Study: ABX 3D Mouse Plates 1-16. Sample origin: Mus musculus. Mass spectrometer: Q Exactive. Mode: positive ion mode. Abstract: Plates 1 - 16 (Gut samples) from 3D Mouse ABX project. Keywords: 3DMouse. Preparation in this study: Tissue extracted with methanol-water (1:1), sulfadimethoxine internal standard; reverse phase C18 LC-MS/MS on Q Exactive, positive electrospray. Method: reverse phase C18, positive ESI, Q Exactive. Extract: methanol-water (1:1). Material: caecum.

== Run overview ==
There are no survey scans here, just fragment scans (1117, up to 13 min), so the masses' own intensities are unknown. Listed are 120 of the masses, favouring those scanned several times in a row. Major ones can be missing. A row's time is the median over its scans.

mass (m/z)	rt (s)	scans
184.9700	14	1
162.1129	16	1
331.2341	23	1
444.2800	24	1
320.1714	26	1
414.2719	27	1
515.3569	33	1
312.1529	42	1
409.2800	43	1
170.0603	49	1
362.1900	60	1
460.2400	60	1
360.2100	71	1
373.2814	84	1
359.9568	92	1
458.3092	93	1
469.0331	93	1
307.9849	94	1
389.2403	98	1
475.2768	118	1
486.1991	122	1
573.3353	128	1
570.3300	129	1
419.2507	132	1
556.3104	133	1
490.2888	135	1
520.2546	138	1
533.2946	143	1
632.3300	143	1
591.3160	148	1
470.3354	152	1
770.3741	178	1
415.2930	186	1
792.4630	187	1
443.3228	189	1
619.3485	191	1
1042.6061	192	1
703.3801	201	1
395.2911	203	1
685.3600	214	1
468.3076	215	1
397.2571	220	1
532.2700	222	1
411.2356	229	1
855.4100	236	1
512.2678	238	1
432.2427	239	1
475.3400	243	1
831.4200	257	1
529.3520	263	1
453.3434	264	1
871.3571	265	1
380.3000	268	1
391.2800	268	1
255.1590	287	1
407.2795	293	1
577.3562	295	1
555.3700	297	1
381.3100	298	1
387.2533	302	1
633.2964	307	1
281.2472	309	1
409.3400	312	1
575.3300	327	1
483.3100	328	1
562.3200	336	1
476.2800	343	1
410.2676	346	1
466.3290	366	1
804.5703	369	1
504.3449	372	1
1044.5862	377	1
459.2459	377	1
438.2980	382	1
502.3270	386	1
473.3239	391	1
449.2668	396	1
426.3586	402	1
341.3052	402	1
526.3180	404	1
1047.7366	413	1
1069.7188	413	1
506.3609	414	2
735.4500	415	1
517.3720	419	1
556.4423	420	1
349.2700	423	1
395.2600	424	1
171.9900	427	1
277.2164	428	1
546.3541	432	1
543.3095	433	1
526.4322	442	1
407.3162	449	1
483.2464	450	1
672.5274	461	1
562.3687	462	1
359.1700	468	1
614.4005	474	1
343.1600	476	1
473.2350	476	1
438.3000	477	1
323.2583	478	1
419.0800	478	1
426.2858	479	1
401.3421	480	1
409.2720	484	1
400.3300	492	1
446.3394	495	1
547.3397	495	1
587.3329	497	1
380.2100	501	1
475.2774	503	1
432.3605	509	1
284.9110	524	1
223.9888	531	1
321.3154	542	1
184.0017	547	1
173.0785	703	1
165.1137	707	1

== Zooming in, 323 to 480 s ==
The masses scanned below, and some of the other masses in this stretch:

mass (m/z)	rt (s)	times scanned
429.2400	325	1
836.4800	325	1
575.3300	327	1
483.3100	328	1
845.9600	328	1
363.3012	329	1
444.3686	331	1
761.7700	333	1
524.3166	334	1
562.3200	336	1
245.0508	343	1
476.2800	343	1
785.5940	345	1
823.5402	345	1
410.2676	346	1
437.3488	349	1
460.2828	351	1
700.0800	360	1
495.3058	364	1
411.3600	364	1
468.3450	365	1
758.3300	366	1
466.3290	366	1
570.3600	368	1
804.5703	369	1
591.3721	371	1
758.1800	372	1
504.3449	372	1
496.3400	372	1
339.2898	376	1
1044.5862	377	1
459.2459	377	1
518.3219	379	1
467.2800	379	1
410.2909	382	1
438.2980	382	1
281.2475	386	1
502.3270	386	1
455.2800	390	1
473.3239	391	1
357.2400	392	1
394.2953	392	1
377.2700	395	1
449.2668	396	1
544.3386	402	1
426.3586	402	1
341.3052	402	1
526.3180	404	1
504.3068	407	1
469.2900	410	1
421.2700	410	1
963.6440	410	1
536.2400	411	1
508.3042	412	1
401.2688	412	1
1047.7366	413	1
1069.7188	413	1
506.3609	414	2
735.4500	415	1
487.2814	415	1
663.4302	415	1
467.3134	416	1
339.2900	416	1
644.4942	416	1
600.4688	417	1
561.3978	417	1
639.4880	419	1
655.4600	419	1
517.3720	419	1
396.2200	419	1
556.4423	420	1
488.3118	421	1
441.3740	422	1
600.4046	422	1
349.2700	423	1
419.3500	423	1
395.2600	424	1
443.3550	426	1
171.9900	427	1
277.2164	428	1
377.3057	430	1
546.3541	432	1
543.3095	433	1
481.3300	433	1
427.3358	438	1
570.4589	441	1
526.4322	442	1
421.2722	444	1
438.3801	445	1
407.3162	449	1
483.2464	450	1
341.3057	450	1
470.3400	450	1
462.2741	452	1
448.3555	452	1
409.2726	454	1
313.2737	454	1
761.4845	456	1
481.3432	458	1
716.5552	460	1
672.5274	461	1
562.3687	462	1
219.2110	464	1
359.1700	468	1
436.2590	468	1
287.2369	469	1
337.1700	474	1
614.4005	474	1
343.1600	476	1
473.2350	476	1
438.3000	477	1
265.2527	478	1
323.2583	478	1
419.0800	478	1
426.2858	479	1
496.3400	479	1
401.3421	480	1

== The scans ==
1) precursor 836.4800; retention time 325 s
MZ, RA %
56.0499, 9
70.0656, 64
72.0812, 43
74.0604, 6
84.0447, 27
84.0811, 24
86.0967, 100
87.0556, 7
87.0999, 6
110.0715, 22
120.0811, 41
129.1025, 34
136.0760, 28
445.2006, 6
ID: Small ions: 136.0760 C8H10NO+, 129.1025 C6H13N2O+, 120.0811 C8H10N+, 110.0715 C5H8N3+, 87.0556 C3H7N2O+, 86.0967 C5H12N+, 84.0811 C5H10N+, 84.0447 C4H6NO+, 74.0604 C3H8NO+, 72.0812 C4H10N+, 70.0656 C4H8N+, 56.0499 C3H6N+. Possible markers: 136.0760 (tyrosine immonium), 120.0811 (phenylalanine immonium), 110.0715 (histidine immonium). No confident formula. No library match.

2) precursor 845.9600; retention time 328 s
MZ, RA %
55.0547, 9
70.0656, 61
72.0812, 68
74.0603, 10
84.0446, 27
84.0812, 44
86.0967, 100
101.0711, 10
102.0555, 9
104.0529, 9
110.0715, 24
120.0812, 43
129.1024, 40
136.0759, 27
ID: Small ions: 136.0759 C8H10NO+, 129.1024 C6H13N2O+, 120.0812 C8H10N+, 110.0715 C5H8N3+, 102.0555 C4H8NO2+, 101.0711 C4H9N2O+, 86.0967 C5H12N+, 84.0812 C5H10N+, 84.0446 C4H6NO+, 74.0603 C3H8NO+, 72.0812 C4H10N+, 70.0656 C4H8N+, 55.0547 C4H7+. Possible markers: 136.0759 (tyrosine immonium), 120.0812 (phenylalanine immonium), 110.0715 (histidine immonium). No confident formula. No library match.

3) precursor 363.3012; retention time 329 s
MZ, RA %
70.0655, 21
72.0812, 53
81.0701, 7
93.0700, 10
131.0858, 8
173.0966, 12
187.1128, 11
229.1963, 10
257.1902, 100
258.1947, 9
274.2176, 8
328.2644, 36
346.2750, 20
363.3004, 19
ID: Ion formula probably C22H39N2O2+.
Peaks:
  363.3004 = precursor
  346.2750 = C22H36NO2+ loss of NH3
  328.2644 = C22H34NO+ loss of H2O + NH3
  274.2176 = C18H28NO+ loss of C4H11NO
  229.1963 = C17H25+
  187.1128 = C13H15O+
  173.0966 = C12H13O+
  131.0858 = C10H11+
  93.0700 = C7H9+
  81.0701 = C6H9+
  72.0812 = C4H10N+
  70.0655 = C4H8N+

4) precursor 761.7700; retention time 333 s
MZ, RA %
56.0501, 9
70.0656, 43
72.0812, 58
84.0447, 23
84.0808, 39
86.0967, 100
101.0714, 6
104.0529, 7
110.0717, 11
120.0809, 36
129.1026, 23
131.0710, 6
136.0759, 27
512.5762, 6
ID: Small ions: 136.0759 C8H10NO+, 131.0710 C6H11O3+, 129.1026 C6H13N2O+, 120.0809 C8H10N+, 110.0717 C5H8N3+, 101.0714 C4H9N2O+, 86.0967 C5H12N+, 84.0808 C5H10N+, 84.0447 C4H6NO+, 72.0812 C4H10N+, 70.0656 C4H8N+, 56.0501 C3H6N+. Possible markers: 136.0759 (tyrosine immonium), 120.0809 (phenylalanine immonium), 86.0967 (leucine or isoleucine immonium). No confident formula. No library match.

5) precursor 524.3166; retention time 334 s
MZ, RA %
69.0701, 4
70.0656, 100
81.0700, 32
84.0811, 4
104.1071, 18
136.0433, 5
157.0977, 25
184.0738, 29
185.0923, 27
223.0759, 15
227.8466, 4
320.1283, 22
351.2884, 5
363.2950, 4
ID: Likely formula C27H45N3O5S ([M+H]+, ion C27H46N3O5S+).
Peaks:
  320.1283 = C12H22N3O5S+
  185.0923 = C8H13N2O3+
  157.0977 = C7H13N2O2+
  136.0433 = C4H10NO2S+
  104.1071 = C5H14NO+
  84.0811 = C5H10N+
  81.0700 = C6H9+
  70.0656 = C4H8N+
  69.0701 = C5H9+

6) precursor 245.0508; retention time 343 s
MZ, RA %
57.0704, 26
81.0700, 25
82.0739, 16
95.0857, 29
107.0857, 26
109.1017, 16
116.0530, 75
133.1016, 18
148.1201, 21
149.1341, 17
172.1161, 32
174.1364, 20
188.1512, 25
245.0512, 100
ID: No confident formula. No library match.

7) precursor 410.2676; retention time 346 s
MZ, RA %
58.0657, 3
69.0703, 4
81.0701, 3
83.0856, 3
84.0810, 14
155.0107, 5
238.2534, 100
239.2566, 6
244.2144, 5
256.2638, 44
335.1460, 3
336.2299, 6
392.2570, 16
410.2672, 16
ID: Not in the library, but it fragments like LPE O-16:1 offset by -28.0313 = -C2H4. That gives C19H40NO6P ([M+H]+). Likely change: C2H4 fewer (chain two carbons shorter). The link is tentative.
Peaks:
  410.2672 = precursor
  392.2570 = C19H39NO5P+ loss of H2O
  336.2299 = C16H35NO4P+ loss of C3H6O2
  256.2638 = C16H34NO+
  238.2534 = C16H32N+
  155.0107 = C3H8O5P+
  84.0810 = C5H10N+
  83.0856 = C6H11+
  81.0701 = C6H9+
  69.0703 = C5H9+

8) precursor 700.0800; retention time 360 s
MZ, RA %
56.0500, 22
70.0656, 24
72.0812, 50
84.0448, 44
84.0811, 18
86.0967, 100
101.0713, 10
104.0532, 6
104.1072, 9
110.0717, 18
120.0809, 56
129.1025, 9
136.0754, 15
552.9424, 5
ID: Small ions: 129.1025 C6H13N2O+, 120.0809 C8H10N+, 110.0717 C5H8N3+, 104.1072 C5H14NO+, 101.0713 C4H9N2O+, 86.0967 C5H12N+, 84.0811 C5H10N+, 84.0448 C4H6NO+, 72.0812 C4H10N+, 70.0656 C4H8N+, 56.0500 C3H6N+. Possible markers: 120.0809 (phenylalanine immonium), 110.0717 (histidine immonium), 86.0967 (leucine or isoleucine immonium). No confident formula. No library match.

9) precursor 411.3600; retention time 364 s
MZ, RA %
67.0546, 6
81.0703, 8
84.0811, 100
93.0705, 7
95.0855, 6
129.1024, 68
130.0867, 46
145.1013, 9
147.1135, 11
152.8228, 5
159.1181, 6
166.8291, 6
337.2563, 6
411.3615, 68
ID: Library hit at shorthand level: FA 18:1 amide of lysine | C24H46N2O3 | [M+H]+. Compound class: N-acyl amide.
Peaks:
  411.3615 = precursor
  147.1135 = C6H15N2O2+
  130.0867 = C6H12NO2+
  129.1024 = C6H13N2O+
  95.0855 = C7H11+
  93.0705 = C7H9+
  84.0811 = C5H10N+
  81.0703 = C6H9+
  67.0546 = C5H7+

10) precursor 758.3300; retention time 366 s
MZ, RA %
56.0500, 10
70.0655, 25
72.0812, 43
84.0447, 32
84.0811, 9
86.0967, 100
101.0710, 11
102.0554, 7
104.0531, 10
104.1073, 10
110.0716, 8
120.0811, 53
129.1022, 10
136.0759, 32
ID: Best formula C40H45F2N7O4S as [M+H]+; not identified further.
Peaks:
  136.0759 = C8H10NO+
  129.1022 = C6H13N2O+
  120.0811 = C8H10N+
  110.0716 = C5H8N3+
  104.1073 = C5H14NO+
  104.0531 = C4H10NS+
  102.0554 = C4H8NO2+
  101.0710 = C4H9N2O+
  86.0967 = C5H12N+
  84.0811 = C5H10N+
  84.0447 = C4H6NO+
  72.0812 = C4H10N+
  70.0655 = C4H8N+
  56.0500 = C3H6N+

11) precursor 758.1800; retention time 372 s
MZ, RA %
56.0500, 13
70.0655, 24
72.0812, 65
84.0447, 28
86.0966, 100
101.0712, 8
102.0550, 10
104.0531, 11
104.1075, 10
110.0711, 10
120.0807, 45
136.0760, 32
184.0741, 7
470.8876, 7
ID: Small ions: 136.0760 C8H10NO+, 120.0807 C8H10N+, 110.0711 C5H8N3+, 104.1075 C5H14NO+, 102.0550 C4H8NO2+, 101.0712 C4H9N2O+, 86.0966 C5H12N+, 84.0447 C4H6NO+, 72.0812 C4H10N+, 70.0655 C4H8N+, 56.0500 C3H6N+. Possible markers: 136.0760 (tyrosine immonium), 120.0807 (phenylalanine immonium), 84.0447 (glutamate or glutamine fragment). No confident formula. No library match.

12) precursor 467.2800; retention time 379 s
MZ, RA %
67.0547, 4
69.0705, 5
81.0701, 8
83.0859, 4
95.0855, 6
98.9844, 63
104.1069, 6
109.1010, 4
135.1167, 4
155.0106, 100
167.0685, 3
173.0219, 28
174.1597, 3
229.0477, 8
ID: The ion is C22H44O8P+. Class: Glycerophospholipids.
Peaks:
  229.0477 = C6H14O7P+
  173.0219 = C3H10O6P+
  155.0106 = C3H8O5P+
  98.9844 = H4O4P+
  95.0855 = C7H11+
  83.0859 = C6H11+
  81.0701 = C6H9+
  69.0705 = C5H9+
  67.0547 = C5H7+

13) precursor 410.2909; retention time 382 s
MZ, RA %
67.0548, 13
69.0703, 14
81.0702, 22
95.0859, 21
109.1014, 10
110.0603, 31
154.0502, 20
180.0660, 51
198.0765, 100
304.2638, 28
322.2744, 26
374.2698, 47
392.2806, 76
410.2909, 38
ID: The ion is C23H40NO5+.
Peaks:
  410.2909 = precursor
  392.2806 = C23H38NO4+ loss of H2O
  374.2698 = C23H36NO3+ loss of 2 H2O
  322.2744 = C20H36NO2+ loss of C3H4O3
  304.2638 = C20H34NO+
  198.0765 = C9H12NO4+
  180.0660 = C9H10NO3+
  154.0502 = C7H8NO3+
  110.0603 = C6H8NO+
  109.1014 = C8H13+
  95.0859 = C7H11+
  81.0702 = C6H9+
  69.0703 = C5H9+
  67.0548 = C5H7+

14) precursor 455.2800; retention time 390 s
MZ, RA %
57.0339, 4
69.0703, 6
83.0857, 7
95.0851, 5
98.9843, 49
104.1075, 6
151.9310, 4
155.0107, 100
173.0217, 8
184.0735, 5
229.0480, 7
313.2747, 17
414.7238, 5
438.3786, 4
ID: Likely formula C21H43O8P ([M+H]+, ion C21H44O8P+). Class: Glycerophospholipids.
Peaks:
  313.2747 = C19H37O3+
  229.0480 = C6H14O7P+
  173.0217 = C3H10O6P+
  155.0107 = C3H8O5P+
  98.9843 = H4O4P+
  95.0851 = C7H11+
  83.0857 = C6H11+
  69.0703 = C5H9+
  57.0339 = C3H5O+

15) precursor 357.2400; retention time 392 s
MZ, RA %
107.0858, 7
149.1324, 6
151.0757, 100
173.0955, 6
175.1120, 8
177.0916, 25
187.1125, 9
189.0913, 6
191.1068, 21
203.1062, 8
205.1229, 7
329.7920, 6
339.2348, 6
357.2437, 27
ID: Small ions: 149.1324 C11H17+, 107.0858 C8H11+. Ranked ion formulas (unconfirmed): C21H34NaO3+, score 0.09. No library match.

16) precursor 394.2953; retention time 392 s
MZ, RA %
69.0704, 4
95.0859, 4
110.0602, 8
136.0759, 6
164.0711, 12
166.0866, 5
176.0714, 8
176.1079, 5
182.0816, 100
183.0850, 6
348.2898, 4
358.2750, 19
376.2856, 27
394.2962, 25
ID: The ion is C23H40NO4+.
Peaks:
  394.2962 = precursor
  376.2856 = C23H38NO3+ loss of H2O
  358.2750 = C23H36NO2+ loss of 2 H2O
  182.0816 = C9H12NO3+
  176.1079 = C11H14NO+
  176.0714 = C10H10NO2+
  166.0866 = C9H12NO2+
  164.0711 = C9H10NO2+
  136.0759 = C8H10NO+
  110.0602 = C6H8NO+
  95.0859 = C7H11+
  69.0704 = C5H9+

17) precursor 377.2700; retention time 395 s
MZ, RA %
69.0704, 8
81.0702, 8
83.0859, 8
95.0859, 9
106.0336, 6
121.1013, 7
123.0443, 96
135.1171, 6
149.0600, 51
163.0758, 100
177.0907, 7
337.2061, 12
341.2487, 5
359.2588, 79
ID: The ion is C23H37O4+.
Peaks:
  359.2588 = C23H35O3+ loss of H2O
  341.2487 = C23H33O2+ loss of 2 H2O
  177.0907 = C11H13O2+
  163.0758 = C10H11O2+
  149.0600 = C9H9O2+
  135.1171 = C10H15+
  123.0443 = C7H7O2+
  121.1013 = C9H13+
  95.0859 = C7H11+
  83.0859 = C6H11+
  81.0702 = C6H9+
  69.0704 = C5H9+

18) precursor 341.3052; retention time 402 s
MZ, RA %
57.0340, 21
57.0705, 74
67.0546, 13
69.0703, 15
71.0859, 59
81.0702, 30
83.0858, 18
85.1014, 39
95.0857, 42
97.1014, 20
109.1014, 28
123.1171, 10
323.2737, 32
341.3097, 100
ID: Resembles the [M+H-H2O]+ spectrum of MG 22:0 (m/z 397.3676); the precursor differs by -C4H8. Ion formula C21H41O3+. The link is tentative.
Peaks:
  341.3097 = precursor
  123.1171 = C9H15+
  109.1014 = C8H13+
  97.1014 = C7H13+
  95.0857 = C7H11+
  85.1014 = C6H13+
  83.0858 = C6H11+
  81.0702 = C6H9+
  71.0859 = C5H11+
  69.0703 = C5H9+
  67.0546 = C5H7+
  57.0705 = C4H9+
  57.0340 = C3H5O+

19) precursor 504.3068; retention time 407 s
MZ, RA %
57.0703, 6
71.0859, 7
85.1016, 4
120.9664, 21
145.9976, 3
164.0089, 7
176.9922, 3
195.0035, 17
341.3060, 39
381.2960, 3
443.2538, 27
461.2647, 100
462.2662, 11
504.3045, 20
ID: [M+Na]+ of LPE 18:0, C23H48NO7P; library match, given at the level the spectrum supports. (lysophosphatidylethanolamine).
Peaks:
  504.3045 = precursor
  461.2647 = C21H43NaO7P+ loss of C2H5N
  443.2538 = C21H41NaO6P+ loss of C2H7NO
  341.3060 = C21H41O3+
  195.0035 = C3H9NaO6P+
  176.9922 = C3H7NaO5P+
  164.0089 = C2H8NNaO4P+
  145.9976 = C2H6NNaO3P+

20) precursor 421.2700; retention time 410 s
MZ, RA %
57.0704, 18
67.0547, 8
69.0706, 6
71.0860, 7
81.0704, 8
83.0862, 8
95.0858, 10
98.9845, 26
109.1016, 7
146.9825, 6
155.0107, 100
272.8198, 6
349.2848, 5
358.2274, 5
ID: Ion formula probably C21H42O6P+.
Chance of each structure for C21H41O6P [M+H]+:
  CPA(18:0/0:0), CCCCCCCCCCCCCCCCCC(=O)OCC1COP(=O)(O)O1 (0.41)
  not listed (0.59)
Peaks:
  155.0107 = C3H8O5P+
  109.1016 = C8H13+
  98.9845 = H4O4P+
  95.0858 = C7H11+
  83.0862 = C6H11+
  81.0704 = C6H9+
  71.0860 = C5H11+
  69.0706 = C5H9+
  67.0547 = C5H7+
  57.0704 = C4H9+

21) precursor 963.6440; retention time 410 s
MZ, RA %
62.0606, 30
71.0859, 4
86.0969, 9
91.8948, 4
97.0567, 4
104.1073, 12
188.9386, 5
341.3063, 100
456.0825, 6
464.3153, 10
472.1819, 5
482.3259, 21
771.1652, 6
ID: Appears at about the same time as scan 19, and the two masses fit one molecule, C23H48NO7P, as [M+Na]+ there and [2M+H]+ here. That would make the ion C46H97N2O14P2+.
Peaks:
  341.3063 = C21H41O3+
  104.1073 = C5H14NO+
  86.0969 = C5H12N+
  71.0859 = C5H11+
  62.0606 = C2H8NO+

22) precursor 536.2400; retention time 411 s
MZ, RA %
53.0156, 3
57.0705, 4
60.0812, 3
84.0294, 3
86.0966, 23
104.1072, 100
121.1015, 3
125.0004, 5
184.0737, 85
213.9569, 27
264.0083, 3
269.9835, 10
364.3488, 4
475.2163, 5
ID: Small ions: 104.1072 C5H14NO+, 86.0966 C5H12N+. Possible markers: 104.1072 (choline). No confident formula. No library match.

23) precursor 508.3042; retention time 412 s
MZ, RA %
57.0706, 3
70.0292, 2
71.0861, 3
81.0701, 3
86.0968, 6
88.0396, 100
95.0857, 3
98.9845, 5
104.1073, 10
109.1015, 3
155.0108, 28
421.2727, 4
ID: Ion formula probably C24H47NO8P+. Class: Glycerophospholipids.
Peaks:
  155.0108 = C3H8O5P+
  104.1073 = C5H14NO+
  98.9845 = H4O4P+
  88.0396 = C3H6NO2+
  86.0968 = C5H12N+

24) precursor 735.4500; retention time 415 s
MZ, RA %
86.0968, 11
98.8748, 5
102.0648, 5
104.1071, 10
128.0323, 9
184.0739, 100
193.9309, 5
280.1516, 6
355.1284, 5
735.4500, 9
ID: Small ions: 104.1071 C5H14NO+, 86.0968 C5H12N+. No confident formula. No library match.

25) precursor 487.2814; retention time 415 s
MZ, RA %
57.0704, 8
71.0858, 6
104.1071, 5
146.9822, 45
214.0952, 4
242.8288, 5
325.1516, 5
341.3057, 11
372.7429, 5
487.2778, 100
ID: Likely formula C23H45O7P ([M+Na]+, ion C23H45NaO7P+).
Chance of each structure for C23H45O7P [M+Na]+:
  CCCCCCCCCCCCCCCCCC(=O)OCC(O)COP1(=O)OCCO1 (in silico) (0.12)
  C=COP(=O)(O)OCC(CO)OC(=O)CCCCCCCCCCCCCCCCC (0.08)
  not listed (0.80)
Peaks:
  487.2778 = precursor
  341.3057 = C21H41O3+
  146.9822 = C2H5NaO4P+
  71.0858 = C5H11+
  57.0704 = C4H9+

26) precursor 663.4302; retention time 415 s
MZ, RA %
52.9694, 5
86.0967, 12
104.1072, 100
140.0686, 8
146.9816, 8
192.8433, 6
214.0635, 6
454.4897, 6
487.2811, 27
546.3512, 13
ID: Small ions: 104.1072 C5H14NO+, 86.0967 C5H12N+. Possible markers: 104.1072 (choline). No confident formula. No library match.

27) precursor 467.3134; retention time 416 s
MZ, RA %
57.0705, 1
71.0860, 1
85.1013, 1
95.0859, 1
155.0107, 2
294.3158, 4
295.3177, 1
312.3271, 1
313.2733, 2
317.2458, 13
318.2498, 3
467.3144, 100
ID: Ion formula probably C28H44NaO4+. This scan alone may not settle the call.
Peaks:
  467.3144 = precursor
  317.2458 = C19H34NaO2+
  313.2733 = C19H37O3+
  95.0859 = C7H11+
  85.1013 = C6H13+
  71.0860 = C5H11+
  57.0705 = C4H9+

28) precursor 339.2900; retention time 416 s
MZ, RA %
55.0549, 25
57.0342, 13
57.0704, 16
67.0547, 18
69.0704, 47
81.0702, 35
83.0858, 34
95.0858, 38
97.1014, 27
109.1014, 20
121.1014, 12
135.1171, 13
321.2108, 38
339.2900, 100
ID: Lipid MG 18:1 (C21H40O4, [M+H-H2O]+), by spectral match. Belongs to monoacylglycerol.
Peaks:
  339.2900 = precursor
  135.1171 = C10H15+
  121.1014 = C9H13+
  109.1014 = C8H13+
  97.1014 = C7H13+
  95.0858 = C7H11+
  83.0858 = C6H11+
  81.0702 = C6H9+
  69.0704 = C5H9+
  67.0547 = C5H7+
  57.0704 = C4H9+
  57.0342 = C3H5O+
  55.0549 = C4H7+

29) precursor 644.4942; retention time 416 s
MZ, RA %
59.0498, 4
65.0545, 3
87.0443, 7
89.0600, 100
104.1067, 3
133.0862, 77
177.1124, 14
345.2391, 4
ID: Likely formula C32H66O11 ([M+NH4]+, ion C32H70NO11+). Class: Organooxygen compounds.
Chance of each structure for C32H66O11 [M+NH4]+:
  CCCCCCCCCCCCOCCOCCOCCOCCOCCOCCOCCOCCOCCOCCO (0.37)
  CC(C)CC(C)CC(CC(C)C)OCCOCCOCCOCCOCCOCCOCCOCCOCCOCCO (0.06)
  CCCCCCCCCCC(C)OCCOCCOCCOCCOCCOCCOCCOCCOCCOCCO (in silico) (0.04)
  not listed (0.53)
Peaks:
  177.1124 = C8H17O4+
  133.0862 = C6H13O3+
  89.0600 = C4H9O2+
  87.0443 = C4H7O2+
  59.0498 = C3H7O+

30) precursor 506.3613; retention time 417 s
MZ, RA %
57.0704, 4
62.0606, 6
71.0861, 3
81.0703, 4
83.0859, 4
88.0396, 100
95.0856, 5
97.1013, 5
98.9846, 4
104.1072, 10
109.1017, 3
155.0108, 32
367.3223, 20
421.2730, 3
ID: Likely the lipid LPC 18:0 (C26H54NO7P, [M+H-H2O]+). This scan alone may not settle the call.
Peaks:
  367.3223 = C23H43O3+
  155.0108 = C3H8O5P+
  104.1072 = C5H14NO+
  97.1013 = C7H13+
  95.0856 = C7H11+
  88.0396 = C3H6NO2+
  62.0606 = C2H8NO+

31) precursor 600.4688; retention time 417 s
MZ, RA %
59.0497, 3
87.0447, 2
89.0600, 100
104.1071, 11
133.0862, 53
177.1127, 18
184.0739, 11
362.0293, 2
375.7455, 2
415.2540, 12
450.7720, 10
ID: Likely Polidocanol, CCCCCCCCCCCCOCCOCCOCCOCCOCCOCCOCCOCCOCCO or a close isomer (C30H62O10, [M+NH4]+). Class: Organooxygen compounds.
Peaks:
  415.2540 = C18H39O10+
  177.1127 = C8H17O4+
  133.0862 = C6H13O3+
  89.0600 = C4H9O2+

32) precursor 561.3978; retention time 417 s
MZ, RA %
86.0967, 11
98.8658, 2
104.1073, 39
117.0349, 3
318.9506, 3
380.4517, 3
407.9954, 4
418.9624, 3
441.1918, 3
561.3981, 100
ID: Small ions: 104.1073 C5H14NO+, 86.0967 C5H12N+. Possible markers: 104.1073 (choline), 86.0967 (leucine or isoleucine immonium). No confident formula. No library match.

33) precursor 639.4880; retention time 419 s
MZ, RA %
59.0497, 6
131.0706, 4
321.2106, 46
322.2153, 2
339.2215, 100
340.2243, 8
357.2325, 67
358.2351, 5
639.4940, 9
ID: Small ions: 59.0497 C3H7O+. Ranked ion formulas (unconfirmed): C34H73O6P2+, score 0.31. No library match.

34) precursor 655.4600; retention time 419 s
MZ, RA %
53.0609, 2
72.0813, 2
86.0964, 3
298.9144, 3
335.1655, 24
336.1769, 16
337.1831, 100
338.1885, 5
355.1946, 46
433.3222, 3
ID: Ranked ion formulas (unconfirmed): C39H64N2O4P+, score 0.08. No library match.

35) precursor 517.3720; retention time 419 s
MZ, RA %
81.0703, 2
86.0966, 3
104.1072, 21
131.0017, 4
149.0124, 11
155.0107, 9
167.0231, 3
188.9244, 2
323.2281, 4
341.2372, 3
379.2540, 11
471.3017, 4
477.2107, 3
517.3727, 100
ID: Small ions: 104.1072 C5H14NO+, 86.0966 C5H12N+, 81.0703 C6H9+. Possible markers: 104.1072 (choline). No confident formula. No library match.

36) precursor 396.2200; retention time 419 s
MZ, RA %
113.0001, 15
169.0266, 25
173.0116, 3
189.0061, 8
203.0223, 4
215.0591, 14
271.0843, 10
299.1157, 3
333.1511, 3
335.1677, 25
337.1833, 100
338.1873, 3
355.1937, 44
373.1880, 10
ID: Ranked ion formulas (unconfirmed): C21H34NO4S+, score 0.25. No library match.

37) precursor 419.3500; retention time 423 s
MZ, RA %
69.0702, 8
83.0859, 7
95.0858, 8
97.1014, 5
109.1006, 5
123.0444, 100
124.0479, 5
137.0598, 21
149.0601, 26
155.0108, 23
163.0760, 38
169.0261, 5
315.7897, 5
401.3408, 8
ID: The ion is C27H47O3+.
Chance of each structure for C27H46O3 [M+H]+:
  1-(3,5-dihydroxyphenyl)henicosan-2-one, CCCCCCCCCCCCCCCCCCCC(=O)Cc1cc(O)cc(O)c1 (0.05)
  2-(21-hydroxyhenicos-1-enyl)benzene-1,3-diol, OCCCCCCCCCCCCCCCCCCCC=Cc1c(O)cccc1O (0.03)
  OCCCCCCC=CCCCCCCCCCCCCCc1cc(O)cc(O)c1 (in silico) (0.03)
  not listed (0.89)
Peaks:
  401.3408 = C27H45O2+ loss of H2O
  163.0760 = C10H11O2+
  149.0601 = C9H9O2+
  137.0598 = C8H9O2+
  123.0444 = C7H7O2+
  109.1006 = C8H13+
  97.1014 = C7H13+
  95.0858 = C7H11+
  83.0859 = C6H11+
  69.0702 = C5H9+

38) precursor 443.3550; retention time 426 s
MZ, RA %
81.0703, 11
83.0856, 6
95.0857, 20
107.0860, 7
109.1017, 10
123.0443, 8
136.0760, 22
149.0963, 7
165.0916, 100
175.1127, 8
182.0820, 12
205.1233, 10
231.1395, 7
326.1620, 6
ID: Ion formula probably C29H47O3+.
Chance of each structure for C29H46O3 [M+H]+:
  CC(C)=CCCC(C)=CCCC(C)=CCCC(C)(O)CCc1c(C)c(C)c(O)c(O)c1C (0.10)
  CC(C)=CCCC(C)=CCCC(C)=CCCC(C)(O)CCc1c(C)c(O)c(C)c(C)c1O (0.10)
  CC(C)=CCCC(C)=CCCC(C)=CCCC(C)(O)CCc1c(C)c(C)c(C)c(O)c1O (0.10)
  CCC(C)=CCCC(C)=CCCC(C)=CCC(C)(O)CCc1c(C)c(O)c(C)c(C)c1O (0.04)
  not listed (0.66)
Peaks:
  231.1395 = C15H19O2+
  205.1233 = C13H17O2+
  175.1127 = C12H15O+
  165.0916 = C10H13O2+
  149.0963 = C10H13O+
  123.0443 = C7H7O2+
  109.1017 = C8H13+
  107.0860 = C8H11+
  95.0857 = C7H11+
  83.0856 = C6H11+
  81.0703 = C6H9+

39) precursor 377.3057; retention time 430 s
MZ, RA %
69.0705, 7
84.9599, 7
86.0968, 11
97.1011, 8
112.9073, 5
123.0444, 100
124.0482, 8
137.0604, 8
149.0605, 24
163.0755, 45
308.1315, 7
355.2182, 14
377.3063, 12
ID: Small ions: 137.0604 C8H9O2+, 123.0444 C7H7O2+, 97.1011 C7H13+, 86.0968 C5H12N+, 69.0705 C5H9+. No confident formula. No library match.

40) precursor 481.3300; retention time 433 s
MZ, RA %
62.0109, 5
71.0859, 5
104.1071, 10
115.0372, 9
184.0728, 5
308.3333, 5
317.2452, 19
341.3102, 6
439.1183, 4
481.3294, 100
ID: Small ions: 104.1071 C5H14NO+, 71.0859 C5H11+. Possible markers: 104.1071 (choline). No confident formula. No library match.

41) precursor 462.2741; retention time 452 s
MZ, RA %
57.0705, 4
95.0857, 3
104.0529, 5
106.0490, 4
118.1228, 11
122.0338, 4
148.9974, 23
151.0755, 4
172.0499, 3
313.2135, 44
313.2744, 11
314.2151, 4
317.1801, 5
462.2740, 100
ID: Small ions: 118.1228 C6H16NO+, 95.0857 C7H11+, 57.0705 C4H9+. No confident formula. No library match.

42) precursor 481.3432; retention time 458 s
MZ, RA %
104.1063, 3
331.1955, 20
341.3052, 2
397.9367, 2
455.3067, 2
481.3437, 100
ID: Ion formula probably C25H50N2NaO3S+. Another ion of the same compound would help confirm this.

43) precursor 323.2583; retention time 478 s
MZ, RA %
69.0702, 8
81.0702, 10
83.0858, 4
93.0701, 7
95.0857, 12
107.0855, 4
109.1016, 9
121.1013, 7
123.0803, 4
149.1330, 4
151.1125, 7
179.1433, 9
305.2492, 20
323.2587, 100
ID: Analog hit: FA 18:1;O2 | [M+H-H2O]+ | delta +26.0157 | +C2H2. Ion formula C20H35O3+. Treat the relationship as a lead only.
Peaks:
  323.2587 = precursor
  305.2492 = C20H33O2+ loss of H2O
  179.1433 = C12H19O+
  151.1125 = C10H15O+
  149.1330 = C11H17+
  123.0803 = C8H11O+
  121.1013 = C9H13+
  109.1016 = C8H13+
  107.0855 = C8H11+
  95.0857 = C7H11+
  93.0701 = C7H9+
  83.0858 = C6H11+
  81.0702 = C6H9+
  69.0702 = C5H9+

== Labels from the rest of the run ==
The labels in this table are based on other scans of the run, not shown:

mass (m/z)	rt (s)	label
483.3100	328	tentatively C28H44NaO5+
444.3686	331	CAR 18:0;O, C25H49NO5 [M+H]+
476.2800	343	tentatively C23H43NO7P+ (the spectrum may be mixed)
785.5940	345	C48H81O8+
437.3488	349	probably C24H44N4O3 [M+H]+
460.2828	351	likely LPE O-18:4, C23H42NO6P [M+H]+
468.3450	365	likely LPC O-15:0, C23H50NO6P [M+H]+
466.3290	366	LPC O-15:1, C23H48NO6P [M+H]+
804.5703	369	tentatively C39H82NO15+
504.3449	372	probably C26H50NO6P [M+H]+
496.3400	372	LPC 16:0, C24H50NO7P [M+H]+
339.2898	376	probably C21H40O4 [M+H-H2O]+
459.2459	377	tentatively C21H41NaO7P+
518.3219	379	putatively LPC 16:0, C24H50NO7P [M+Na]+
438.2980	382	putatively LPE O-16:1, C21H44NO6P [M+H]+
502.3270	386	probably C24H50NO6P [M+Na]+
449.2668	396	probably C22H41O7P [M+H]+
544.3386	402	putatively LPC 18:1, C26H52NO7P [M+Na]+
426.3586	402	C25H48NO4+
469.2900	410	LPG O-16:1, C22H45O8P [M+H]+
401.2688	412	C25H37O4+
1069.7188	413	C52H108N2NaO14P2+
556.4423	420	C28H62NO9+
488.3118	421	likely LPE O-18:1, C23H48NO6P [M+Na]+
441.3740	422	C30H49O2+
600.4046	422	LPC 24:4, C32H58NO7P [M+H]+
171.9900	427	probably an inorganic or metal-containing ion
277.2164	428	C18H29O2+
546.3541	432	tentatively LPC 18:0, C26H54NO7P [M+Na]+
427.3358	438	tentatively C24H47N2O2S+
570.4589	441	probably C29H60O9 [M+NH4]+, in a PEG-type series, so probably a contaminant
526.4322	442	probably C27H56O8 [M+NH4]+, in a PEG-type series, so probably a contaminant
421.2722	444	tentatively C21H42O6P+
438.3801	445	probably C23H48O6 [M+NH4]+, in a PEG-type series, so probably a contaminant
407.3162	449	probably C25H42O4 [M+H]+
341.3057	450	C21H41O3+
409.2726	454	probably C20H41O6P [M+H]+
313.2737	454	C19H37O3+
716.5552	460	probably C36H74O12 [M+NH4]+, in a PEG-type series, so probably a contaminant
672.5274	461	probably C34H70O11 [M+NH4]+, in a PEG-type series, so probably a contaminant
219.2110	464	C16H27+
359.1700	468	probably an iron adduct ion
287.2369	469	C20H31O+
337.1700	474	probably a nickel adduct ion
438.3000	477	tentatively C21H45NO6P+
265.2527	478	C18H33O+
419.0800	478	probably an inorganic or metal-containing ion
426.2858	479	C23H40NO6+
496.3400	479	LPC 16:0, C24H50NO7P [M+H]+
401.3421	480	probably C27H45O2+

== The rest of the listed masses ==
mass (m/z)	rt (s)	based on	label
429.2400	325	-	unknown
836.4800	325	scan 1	unknown
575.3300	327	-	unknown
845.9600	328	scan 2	unknown
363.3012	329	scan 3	tentatively C22H39N2O2+
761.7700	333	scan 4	unknown
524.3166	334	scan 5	probably C27H45N3O5S [M+H]+
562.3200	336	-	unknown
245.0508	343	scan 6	unknown
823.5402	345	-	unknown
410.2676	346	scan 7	probably C19H40NO6P [M+H]+
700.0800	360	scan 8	unknown
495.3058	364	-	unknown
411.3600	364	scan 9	putatively FA 18:1 amide of lysine, C24H46N2O3 [M+H]+
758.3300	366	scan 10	probably C40H45F2N7O4S [M+H]+
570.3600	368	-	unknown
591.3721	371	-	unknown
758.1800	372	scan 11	unknown
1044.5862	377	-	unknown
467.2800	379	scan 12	C22H44O8P+
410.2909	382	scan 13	C23H40NO5+
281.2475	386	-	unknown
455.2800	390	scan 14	probably C21H43O8P [M+H]+
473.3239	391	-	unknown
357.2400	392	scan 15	unknown
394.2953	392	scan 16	C23H40NO4+
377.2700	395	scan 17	C23H37O4+
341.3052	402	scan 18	C21H41O3+
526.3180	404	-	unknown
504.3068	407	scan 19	putatively LPE 18:0, C23H48NO7P [M+Na]+
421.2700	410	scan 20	tentatively C21H42O6P+
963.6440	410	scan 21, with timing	probably [2M+H]+ of the molecule that gives 504.3068 (putatively LPE 18:0)
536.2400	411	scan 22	unknown
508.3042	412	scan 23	tentatively C24H47NO8P+
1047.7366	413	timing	probably [2M+H]+ of the molecule that gives 506.3609 (likely LPC 18:0)
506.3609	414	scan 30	likely LPC 18:0, C26H54NO7P [M+H-H2O]+
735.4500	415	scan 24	unknown
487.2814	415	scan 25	probably C23H45O7P [M+Na]+
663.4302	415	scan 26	unknown
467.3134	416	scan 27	tentatively C28H44NaO4+
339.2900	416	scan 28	putatively MG 18:1, C21H40O4 [M+H-H2O]+
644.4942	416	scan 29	probably C32H66O11 [M+NH4]+
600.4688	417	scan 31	likely Polidocanol or an isomer, C30H62O10 [M+NH4]+, usually a lab contaminant
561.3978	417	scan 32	unknown
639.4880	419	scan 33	unknown
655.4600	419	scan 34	unknown
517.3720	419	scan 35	unknown
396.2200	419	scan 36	unknown
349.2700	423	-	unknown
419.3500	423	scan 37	C27H47O3+
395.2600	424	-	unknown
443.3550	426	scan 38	tentatively C29H47O3+
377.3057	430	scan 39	unknown
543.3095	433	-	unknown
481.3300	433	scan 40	unknown
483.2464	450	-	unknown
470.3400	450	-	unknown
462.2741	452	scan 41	unknown
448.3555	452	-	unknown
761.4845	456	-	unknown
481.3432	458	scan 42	tentatively C25H50N2NaO3S+
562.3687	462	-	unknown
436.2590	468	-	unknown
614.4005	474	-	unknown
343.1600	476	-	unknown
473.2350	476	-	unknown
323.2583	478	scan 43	C20H35O3+

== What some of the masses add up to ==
- At 407 s, 2 masses probably come from one molecule, putatively LPE 18:0 (C23H48NO7P): 504.3068 [M+Na]+ and 963.6440 [2M+H]+.
- At 414 s, 2 masses probably come from one molecule, likely LPC 18:0 (C26H54NO7P): 506.3609 [M+H-H2O]+ and 1047.7366 [2M+H]+.